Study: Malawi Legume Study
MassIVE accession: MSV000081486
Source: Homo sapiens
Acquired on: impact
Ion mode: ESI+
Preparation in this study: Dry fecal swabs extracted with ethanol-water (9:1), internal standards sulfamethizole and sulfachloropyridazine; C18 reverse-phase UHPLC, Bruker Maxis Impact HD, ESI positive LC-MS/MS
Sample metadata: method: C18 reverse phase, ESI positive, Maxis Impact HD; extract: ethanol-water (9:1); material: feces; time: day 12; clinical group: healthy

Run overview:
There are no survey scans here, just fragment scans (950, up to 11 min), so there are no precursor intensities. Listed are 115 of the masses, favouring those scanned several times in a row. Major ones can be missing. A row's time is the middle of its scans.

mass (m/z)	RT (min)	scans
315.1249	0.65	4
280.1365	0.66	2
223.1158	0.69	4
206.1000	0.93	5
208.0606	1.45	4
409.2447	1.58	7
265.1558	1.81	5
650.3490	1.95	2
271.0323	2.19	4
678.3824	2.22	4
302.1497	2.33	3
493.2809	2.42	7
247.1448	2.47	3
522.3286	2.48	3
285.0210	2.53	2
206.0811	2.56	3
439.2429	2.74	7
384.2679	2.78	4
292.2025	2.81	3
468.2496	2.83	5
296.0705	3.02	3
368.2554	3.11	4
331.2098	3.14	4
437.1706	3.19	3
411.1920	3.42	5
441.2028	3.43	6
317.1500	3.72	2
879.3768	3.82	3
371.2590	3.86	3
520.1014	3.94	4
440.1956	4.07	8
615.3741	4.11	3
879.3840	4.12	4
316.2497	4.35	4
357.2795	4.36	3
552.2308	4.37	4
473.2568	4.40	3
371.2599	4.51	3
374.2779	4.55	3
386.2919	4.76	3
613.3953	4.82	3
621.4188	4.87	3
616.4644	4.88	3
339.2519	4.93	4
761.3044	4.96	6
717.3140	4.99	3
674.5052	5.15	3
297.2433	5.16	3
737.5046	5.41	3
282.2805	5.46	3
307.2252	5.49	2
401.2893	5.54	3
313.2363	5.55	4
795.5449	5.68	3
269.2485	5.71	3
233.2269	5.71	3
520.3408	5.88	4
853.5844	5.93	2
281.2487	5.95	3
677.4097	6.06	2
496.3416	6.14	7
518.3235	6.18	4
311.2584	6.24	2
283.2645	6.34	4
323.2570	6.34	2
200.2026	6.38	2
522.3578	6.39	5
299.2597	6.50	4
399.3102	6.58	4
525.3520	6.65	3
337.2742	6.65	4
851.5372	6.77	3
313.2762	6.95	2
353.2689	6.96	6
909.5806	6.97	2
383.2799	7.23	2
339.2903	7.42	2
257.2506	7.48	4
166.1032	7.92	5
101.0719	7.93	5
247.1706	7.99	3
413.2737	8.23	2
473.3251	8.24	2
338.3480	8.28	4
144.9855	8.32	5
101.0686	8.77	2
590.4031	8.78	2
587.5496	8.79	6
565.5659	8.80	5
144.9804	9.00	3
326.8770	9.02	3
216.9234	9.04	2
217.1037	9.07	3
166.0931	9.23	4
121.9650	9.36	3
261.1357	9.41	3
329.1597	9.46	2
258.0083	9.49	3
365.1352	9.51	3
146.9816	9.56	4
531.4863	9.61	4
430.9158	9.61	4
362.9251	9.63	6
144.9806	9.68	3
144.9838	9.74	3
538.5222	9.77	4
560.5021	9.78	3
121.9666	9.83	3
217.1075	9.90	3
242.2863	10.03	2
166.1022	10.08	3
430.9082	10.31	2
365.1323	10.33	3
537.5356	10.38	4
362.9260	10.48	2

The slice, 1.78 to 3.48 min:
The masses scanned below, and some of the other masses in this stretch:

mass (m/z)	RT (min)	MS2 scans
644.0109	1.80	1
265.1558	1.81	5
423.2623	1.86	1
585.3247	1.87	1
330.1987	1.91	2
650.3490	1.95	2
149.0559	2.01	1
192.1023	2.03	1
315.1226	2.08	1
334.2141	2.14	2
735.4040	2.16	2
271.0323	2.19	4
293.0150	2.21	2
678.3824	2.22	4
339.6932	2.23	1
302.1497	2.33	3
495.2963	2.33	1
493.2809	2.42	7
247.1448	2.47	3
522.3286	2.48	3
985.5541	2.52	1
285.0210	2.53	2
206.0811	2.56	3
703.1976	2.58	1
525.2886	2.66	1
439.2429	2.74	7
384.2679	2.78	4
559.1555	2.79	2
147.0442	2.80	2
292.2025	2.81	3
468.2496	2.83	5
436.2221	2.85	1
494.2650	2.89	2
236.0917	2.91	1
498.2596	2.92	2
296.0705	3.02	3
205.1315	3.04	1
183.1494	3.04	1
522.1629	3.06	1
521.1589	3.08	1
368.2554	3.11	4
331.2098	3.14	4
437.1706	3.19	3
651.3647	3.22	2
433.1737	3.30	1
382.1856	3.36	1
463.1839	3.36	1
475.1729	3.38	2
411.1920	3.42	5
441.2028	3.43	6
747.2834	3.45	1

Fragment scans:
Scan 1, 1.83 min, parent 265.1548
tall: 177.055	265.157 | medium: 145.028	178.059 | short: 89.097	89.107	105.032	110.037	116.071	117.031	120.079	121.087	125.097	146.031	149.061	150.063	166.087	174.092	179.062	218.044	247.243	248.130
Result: [M+H]+ of C14H20N2O3. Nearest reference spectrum Feruloylputrescine, N(CCCCN)C(=O)C=Cc1ccc(O)c(OC)c1; the fit is partial, so an isomer is as likely. Class: Cinnamic acids and derivatives.
Assigned peaks: m/z 89.097 C5H13O+ (C9H8N2O2 lost); m/z 89.107 C4H13N2+ (C10H8O3 lost); m/z 117.031 C3H5N2O3+ (C11H16 lost); m/z 145.028 C9H5O2+; m/z 149.061 C9H9O2+ (C5H12N2O lost); m/z 177.055 C10H9O3+ (C4H12N2 lost); m/z 248.130 C14H18NO3+ (NH3 lost); m/z 265.157 precursor

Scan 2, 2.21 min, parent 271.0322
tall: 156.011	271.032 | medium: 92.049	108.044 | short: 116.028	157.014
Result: sulfamethizole, C9H10N4O2S2, [M+H]+, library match (level 2). SMILES Cc1nnc(NS(=O)(=O)c2ccc(N)cc2)s1. Compound class: Benzenoids / Benzene and substituted derivatives.
Assigned peaks: m/z 92.049 C6H6N+ (piece *c1ccc(N)cc1); m/z 108.044 C6H6NO+ (C3H5N3OS2 lost); m/z 116.028 C3H6N3S+ (C6H5NO2S lost); m/z 156.011 C6H6NO2S+ (piece *S(=O)(=O)c1ccc(N)cc1); m/z 271.032 precursor

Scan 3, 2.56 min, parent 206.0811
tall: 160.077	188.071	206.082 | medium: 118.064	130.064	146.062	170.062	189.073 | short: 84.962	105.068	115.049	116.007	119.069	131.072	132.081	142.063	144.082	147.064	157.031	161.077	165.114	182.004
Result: [M+H]+, C11H11NO3, O=C(O)C(O)Cc1c[nH]c2ccccc12, Indolelactic acid [level 2].
Assigned peaks: m/z 118.064 C8H8N+ (piece *c1c[nH]c2ccccc12); m/z 130.064 C9H8N+ indolylmethyl (quinolinium); m/z 132.081 C9H10N+ (piece *Cc1c[nH]c2ccccc12); m/z 144.082 C10H10N+ (CH2O3 lost); m/z 170.062 C11H8NO+ (2 H2O lost); m/z 188.071 C11H10NO2+ (H2O lost); m/z 206.082 precursor

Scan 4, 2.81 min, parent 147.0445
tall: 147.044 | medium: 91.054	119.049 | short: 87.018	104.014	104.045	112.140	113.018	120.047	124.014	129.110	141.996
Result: Ion formula C9H7O2+; adduct and structure open. Possibly formed in the source.
Assigned peaks: m/z 91.054 C7H7+ (C2O2 lost); m/z 119.049 C8H7O+ (CO lost); m/z 147.044 precursor

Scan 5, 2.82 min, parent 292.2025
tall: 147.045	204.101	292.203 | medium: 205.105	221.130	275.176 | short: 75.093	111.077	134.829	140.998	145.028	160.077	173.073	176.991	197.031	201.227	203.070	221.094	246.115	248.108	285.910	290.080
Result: Ion formula C16H26N3O2+; adduct and structure open. Possibly formed in the source.
Assigned peaks: m/z 75.093 C3H11N2+; m/z 145.028 C9H5O2+; m/z 147.045 C9H7O2+ (C7H19N3 lost); m/z 160.077 C10H10NO+ (C6H16N2O lost); m/z 204.101 C12H14NO2+ (C4H12N2 lost); m/z 221.130 C12H17N2O2+ (C4H9N lost); m/z 275.176 C16H23N2O2+ (NH3 lost); m/z 292.203 precursor

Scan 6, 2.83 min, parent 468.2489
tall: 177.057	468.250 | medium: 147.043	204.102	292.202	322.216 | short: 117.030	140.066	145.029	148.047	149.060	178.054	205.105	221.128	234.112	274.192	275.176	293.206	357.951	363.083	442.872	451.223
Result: Ion formula C26H34N3O5+; adduct and structure open. Likely class: Cinnamic acids and derivatives.
Assigned peaks: m/z 117.030 C3H5N2O3+; m/z 145.029 C9H5O2+; m/z 149.060 C9H9O2+; m/z 204.102 C12H14NO2+; m/z 221.128 C12H17N2O2+; m/z 234.112 C13H16NO3+; m/z 274.192 C16H24N3O+ (C10H10O4 lost); m/z 275.176 C16H23N2O2+ (C10H11NO3 lost); m/z 292.202 C16H26N3O2+ (C10H8O3 lost); m/z 322.216 C22H28NO+ (C4H6N2O4 lost); m/z 451.223 C26H31N2O5+ (NH3 lost); m/z 468.250 precursor

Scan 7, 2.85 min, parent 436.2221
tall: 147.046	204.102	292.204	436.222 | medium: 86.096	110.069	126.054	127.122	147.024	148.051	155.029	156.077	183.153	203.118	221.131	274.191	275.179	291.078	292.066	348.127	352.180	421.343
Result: Best ion formula, uncertain: C25H30N3O4+.

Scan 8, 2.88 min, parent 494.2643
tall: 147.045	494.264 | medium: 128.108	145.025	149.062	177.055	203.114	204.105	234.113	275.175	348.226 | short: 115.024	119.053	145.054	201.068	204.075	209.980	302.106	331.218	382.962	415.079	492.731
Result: Best ion formula, uncertain: C28H36N3O5+.
Assigned peaks: m/z 128.108 C7H14NO+; m/z 145.025 C4H5N2O4+; m/z 147.045 C9H7O2+; m/z 177.055 C10H9O3+; m/z 201.068 C11H9N2O2+; m/z 234.113 C13H16NO3+; m/z 275.175 C16H23N2O2+; m/z 331.218 C23H27N2+ (C5H9NO5 lost); m/z 348.226 C19H30N3O3+ (C9H6O2 lost); m/z 494.264 precursor

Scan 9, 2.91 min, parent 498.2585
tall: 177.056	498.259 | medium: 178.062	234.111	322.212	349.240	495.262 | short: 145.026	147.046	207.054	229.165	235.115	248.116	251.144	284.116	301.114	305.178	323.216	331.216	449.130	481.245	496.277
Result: Likely Di-feruloyl-spermidine, COc1cc(C=CC(=O)NCCCCNCCCNC(=O)C=Cc2ccc(O)c(OC)c2)ccc1O or a close isomer (C27H35N3O6, [M+H]+).
Chance of each structure for C27H35N3O6 [M+H]+: Di-feruloyl-spermidine, COc1cc(C=CC(=O)NCCCCNCCCNC(=O)C=Cc2ccc(O)c(OC)c2)ccc1O 0.47; COc1cc(C=CC(=O)NCCCN(CCCCN)C(=O)C=Cc2ccc(O)c(OC)c2)ccc1O 0.06; COc1cc(C=CC(=O)NCCCCN(CCCN)C(=O)C=Cc2ccc(O)c(OC)c2)ccc1O 0.05; something else 0.42
Assigned peaks: m/z 207.054 C13H7N2O+; m/z 234.111 C13H16NO3+; m/z 251.144 C18H19O+; m/z 322.212 C17H28N3O3+ (C10H8O3 lost); m/z 331.216 C23H27N2+ (C4H9NO6 lost); m/z 349.240 C21H33O4+ (C6H3N3O2 lost); m/z 498.259 precursor

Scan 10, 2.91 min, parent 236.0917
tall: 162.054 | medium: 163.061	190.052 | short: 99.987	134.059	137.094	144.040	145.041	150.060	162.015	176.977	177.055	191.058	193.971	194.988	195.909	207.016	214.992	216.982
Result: Ion formula C12H14NO4+; adduct and structure open. A better scan would help confirm this.

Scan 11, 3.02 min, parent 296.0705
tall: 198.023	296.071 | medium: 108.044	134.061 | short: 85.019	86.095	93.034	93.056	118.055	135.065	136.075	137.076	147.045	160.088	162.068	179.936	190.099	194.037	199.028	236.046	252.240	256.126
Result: [M+H]+ of C12H13N3O4S: Acetyl-sulfamethoxazole, CC(=O)Nc1ccc(S(=O)(=O)Nc2cc(C)on2)cc1.
Chance of each structure for C12H13N3O4S [M+H]+: Acetyl-sulfamethoxazole, CC(=O)Nc1ccc(S(=O)(=O)Nc2cc(C)on2)cc1 1.00; something else 0.00
Assigned peaks: m/z 93.034 C6H5O+; m/z 93.056 C3H9O3+; m/z 108.044 C6H6NO+ (C6H8N2O3S lost); m/z 134.061 C8H8NO+ (piece *c1ccc(NC(C)=O)cc1); m/z 136.075 C8H10NO+ (piece *c1ccc(NC(C)=O)cc1); m/z 147.045 C9H7O2+ (C3H7N3O2S lost); m/z 160.088 C9H10N3+ (C3H4O4S lost); m/z 190.099 C10H12N3O+ (C2H2O3S lost); m/z 198.023 C8H8NO3S+ (piece *S(=O)(=O)c1ccc(NC(C)=O)cc1); m/z 296.071 precursor

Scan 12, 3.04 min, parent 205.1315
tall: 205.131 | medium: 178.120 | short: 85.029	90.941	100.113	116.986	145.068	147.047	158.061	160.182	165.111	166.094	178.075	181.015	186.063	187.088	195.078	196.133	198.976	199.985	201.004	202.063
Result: Ion formula C10H18N2NaO+; adduct and structure open. A better scan would help confirm this.

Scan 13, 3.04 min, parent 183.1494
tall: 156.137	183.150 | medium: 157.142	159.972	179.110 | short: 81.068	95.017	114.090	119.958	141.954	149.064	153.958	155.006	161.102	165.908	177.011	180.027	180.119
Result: C10H19N2O+; most likely C10H18N2O as [M+H]+. No structure assigned. A better scan would help confirm this.
Assigned peaks: m/z 114.090 C6H12NO+ (C4H7N lost); m/z 156.137 C9H18NO+ (HCN lost); m/z 183.150 precursor

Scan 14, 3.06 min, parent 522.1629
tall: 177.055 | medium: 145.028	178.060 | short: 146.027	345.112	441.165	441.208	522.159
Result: Best ion formula, uncertain: C24H29N2O9S+. What was isolated is the M+1 isotope of that ion.

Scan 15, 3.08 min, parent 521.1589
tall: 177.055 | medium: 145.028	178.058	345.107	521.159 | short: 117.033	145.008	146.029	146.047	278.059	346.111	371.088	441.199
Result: C24H29N2O9S+; most likely C24H28N2O9S as [M+H]+. No structure assigned. Likely class: Cinnamic acids and derivatives.
Chance of each structure for C24H28N2O9S [M+H]+: COc1cc(C=CC(=O)NCCCCNC(=O)C=Cc2ccc(OS(=O)(=O)O)c(OC)c2)ccc1O (in silico) 0.14; something else 0.86
Assigned peaks: m/z 117.033 C8H5O+; m/z 145.028 C9H5O2+; m/z 177.055 C10H9O3+; m/z 521.159 precursor

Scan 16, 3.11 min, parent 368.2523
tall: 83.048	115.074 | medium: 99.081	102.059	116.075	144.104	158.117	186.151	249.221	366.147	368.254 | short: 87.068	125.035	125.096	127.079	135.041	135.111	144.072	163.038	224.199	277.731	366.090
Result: Best ion formula, uncertain: C19H34N3O4+. A better scan would help confirm this.
Assigned peaks: m/z 99.081 C6H11O+; m/z 125.035 C5H5N2O2+; m/z 125.096 C8H13O+; m/z 135.041 C3H7N2O4+; m/z 158.117 C8H16NO2+; m/z 163.038 C9H7O3+; m/z 186.151 C10H20NO2+ (C9H14N2O2 lost); m/z 249.221 C17H29O+ (C2H5N3O3 lost); m/z 368.254 precursor

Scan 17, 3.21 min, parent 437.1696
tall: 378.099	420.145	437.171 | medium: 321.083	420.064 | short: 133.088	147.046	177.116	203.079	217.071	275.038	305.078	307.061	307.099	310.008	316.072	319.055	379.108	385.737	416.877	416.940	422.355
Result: Best ion formula, uncertain: C24H25N2O6+. A better scan would help confirm this.
Assigned peaks: m/z 217.071 C9H13O6+; m/z 305.078 C14H13N2O6+ (C10H12 lost); m/z 307.061 C18H11O5+ (C6H14N2O lost); m/z 307.099 C19H15O4+ (C5H10N2O2 lost); m/z 378.099 C21H16NO6+ (C3H9N lost); m/z 420.145 C24H22NO6+ (NH3 lost); m/z 437.171 precursor

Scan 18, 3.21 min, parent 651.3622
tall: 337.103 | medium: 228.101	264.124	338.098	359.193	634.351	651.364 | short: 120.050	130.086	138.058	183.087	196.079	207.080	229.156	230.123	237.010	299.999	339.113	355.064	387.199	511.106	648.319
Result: C32H51N4O10+; most likely C32H50N4O10 as [M+H]+. No structure assigned. A better scan would help confirm this.
Chance of each structure for C32H50N4O10 [M+H]+: CC(C)CC(NC(=O)C(Cc1ccccc1)NCC(=O)C(O)C(O)C(O)CO)C(=O)NC(CC(C)C)C(=O)N1CCCC1C(=O)O (in silico) 0.13; something else 0.87
Assigned peaks: m/z 130.086 C6H12NO2+; m/z 207.080 C15H11O+; m/z 228.101 C14H14NO2+; m/z 229.156 C11H21N2O3+; m/z 237.010 C4H5N4O8+; m/z 264.124 C14H18NO4+; m/z 299.999 C10H6NO10+; m/z 387.199 C14H31N2O10+; m/z 651.364 precursor

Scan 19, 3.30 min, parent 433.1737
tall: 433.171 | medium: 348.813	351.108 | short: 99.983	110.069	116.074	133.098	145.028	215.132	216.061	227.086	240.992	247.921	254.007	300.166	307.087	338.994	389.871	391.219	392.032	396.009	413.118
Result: Ion formula C23H26N2NaO5+; adduct and structure open. Another ion of the same compound would help confirm this.

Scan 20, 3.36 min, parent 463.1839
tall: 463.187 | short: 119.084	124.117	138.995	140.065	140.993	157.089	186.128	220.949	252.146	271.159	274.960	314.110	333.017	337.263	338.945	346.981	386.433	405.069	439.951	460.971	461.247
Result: Best ion formula, uncertain: C24H28N2NaO6+. A better scan would help confirm this.

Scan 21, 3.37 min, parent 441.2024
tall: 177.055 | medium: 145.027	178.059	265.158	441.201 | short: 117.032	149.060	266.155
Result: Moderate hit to Diferuloyl putrescine, Oc1ccc(C=CC(=O)NCCCCNC(=O)C=Cc2ccc(O)c(OC)c2)cc1OC; C24H28N2O6 as [M+H]+. The formula is firmer than the structure. Class: Benzenoids / Phenols.
Assigned peaks: m/z 145.027 C9H5O2+; m/z 149.060 C9H9O2+; m/z 177.055 C10H9O3+; m/z 265.158 C19H21O+ (C5H8N2O5 lost); m/z 266.155 C18H20NO+ (C6H9NO5 lost); m/z 441.201 precursor

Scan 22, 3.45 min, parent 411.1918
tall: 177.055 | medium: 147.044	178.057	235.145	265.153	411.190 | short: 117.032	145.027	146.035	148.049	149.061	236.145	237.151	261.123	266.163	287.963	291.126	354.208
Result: [M+H]+ of C23H26N2O5; best candidate, uncertain: COc1cc(C=CC(=O)NCCCCNC(=O)C=Cc2ccc(O)cc2)ccc1O. Likely class: Cinnamic acids and derivatives.
Chance of each structure for C23H26N2O5 [M+H]+: COc1cc(C=CC(=O)NCCCCNC(=O)C=Cc2ccc(O)cc2)ccc1O 0.68; Coumaroyl feruloylputrescine, COc1cc(C=CC(=O)N(CCCCN)C(=O)C=Cc2ccc(O)cc2)ccc1O 0.04; something else 0.28
Assigned peaks: m/z 147.044 C9H7O2+; m/z 149.061 C9H9O2+; m/z 177.055 C10H9O3+; m/z 235.145 C13H19N2O2+ (C10H8O3 lost); m/z 236.145 C17H18N+ (C6H9NO5 lost); m/z 261.123 C14H17N2O3+ (C9H10O2 lost); m/z 265.153 C14H21N2O3+ (C9H6O2 lost); m/z 411.190 precursor

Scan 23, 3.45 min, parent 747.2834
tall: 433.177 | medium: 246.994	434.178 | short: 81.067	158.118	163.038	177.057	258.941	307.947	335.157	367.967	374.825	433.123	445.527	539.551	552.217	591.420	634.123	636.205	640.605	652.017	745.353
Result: Best ion formula, uncertain: C35H48NaO16+.

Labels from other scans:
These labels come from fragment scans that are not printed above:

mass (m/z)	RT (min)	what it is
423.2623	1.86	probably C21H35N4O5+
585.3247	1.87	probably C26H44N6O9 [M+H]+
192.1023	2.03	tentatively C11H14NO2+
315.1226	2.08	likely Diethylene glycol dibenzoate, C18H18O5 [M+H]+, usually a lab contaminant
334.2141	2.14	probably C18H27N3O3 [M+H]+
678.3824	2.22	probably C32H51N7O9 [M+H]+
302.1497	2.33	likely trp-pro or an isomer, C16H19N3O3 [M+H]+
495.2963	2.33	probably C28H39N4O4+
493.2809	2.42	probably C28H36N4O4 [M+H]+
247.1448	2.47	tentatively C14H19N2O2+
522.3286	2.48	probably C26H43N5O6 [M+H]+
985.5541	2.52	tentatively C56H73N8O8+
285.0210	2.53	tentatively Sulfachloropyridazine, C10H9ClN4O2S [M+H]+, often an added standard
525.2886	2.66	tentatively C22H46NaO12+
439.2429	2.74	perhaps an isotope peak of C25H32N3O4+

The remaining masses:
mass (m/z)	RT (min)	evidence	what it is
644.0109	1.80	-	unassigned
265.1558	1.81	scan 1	tentatively Feruloylputrescine or an isomer, C14H20N2O3 [M+H]+
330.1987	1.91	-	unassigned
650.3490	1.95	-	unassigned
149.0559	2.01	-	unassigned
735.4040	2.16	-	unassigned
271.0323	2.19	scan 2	putatively sulfamethizole, C9H10N4O2S2 [M+H]+, often an added standard
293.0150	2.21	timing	probably [M+Na]+ of the molecule that gives 271.0323 (putatively sulfamethizole), often an added standard
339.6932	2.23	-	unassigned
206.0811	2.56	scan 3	putatively Indolelactic acid, C11H11NO3 [M+H]+
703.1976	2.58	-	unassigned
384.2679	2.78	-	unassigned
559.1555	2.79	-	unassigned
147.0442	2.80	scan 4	C9H7O2+
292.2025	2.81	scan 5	C16H26N3O2+
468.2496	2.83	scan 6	C26H34N3O5+
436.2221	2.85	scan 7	tentatively C25H30N3O4+
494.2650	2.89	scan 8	tentatively C28H36N3O5+
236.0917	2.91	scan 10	probably C12H14NO4+
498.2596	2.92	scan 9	likely Di-feruloyl-spermidine or an isomer, C27H35N3O6 [M+H]+
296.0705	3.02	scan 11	Acetyl-sulfamethoxazole, C12H13N3O4S [M+H]+
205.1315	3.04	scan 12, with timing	probably [M+Na]+ of the molecule that gives 183.1494 (C10H18N2O)
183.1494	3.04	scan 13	probably C10H18N2O [M+H]+
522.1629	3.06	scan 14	perhaps an isotope peak of C24H29N2O9S+
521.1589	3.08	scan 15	probably C24H28N2O9S [M+H]+
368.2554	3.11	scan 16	tentatively C19H34N3O4+
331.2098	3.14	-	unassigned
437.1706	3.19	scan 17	tentatively C24H25N2O6+
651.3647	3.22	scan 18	probably C32H50N4O10 [M+H]+
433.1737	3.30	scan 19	probably C23H26N2NaO5+
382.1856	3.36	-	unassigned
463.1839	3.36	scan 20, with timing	probably [M+Na]+ of the molecule that gives 441.2028 (tentatively Diferuloyl putrescine or an isomer)
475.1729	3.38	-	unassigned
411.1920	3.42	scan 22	tentatively COc1cc(C=CC(=O)NCCCCNC(=O)C=Cc2ccc(O)cc2)ccc1O, C23H26N2O5 [M+H]+
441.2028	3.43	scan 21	tentatively Diferuloyl putrescine or an isomer, C24H28N2O6 [M+H]+
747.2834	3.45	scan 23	tentatively C35H48NaO16+

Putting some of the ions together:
- At 2.19 min, 2 masses probably come from one molecule, putatively sulfamethizole (C9H10N4O2S2), often an added standard: 271.0323 [M+H]+ and 293.0150 [M+Na]+.
- At 3.04 min, 2 masses probably come from one molecule, C10H18N2O: 183.1494 [M+H]+ and 205.1315 [M+Na]+.
- At 3.43 min, 2 masses probably come from one molecule, tentatively Diferuloyl putrescine or an isomer (C24H28N2O6): 441.2028 [M+H]+ and 463.1839 [M+Na]+.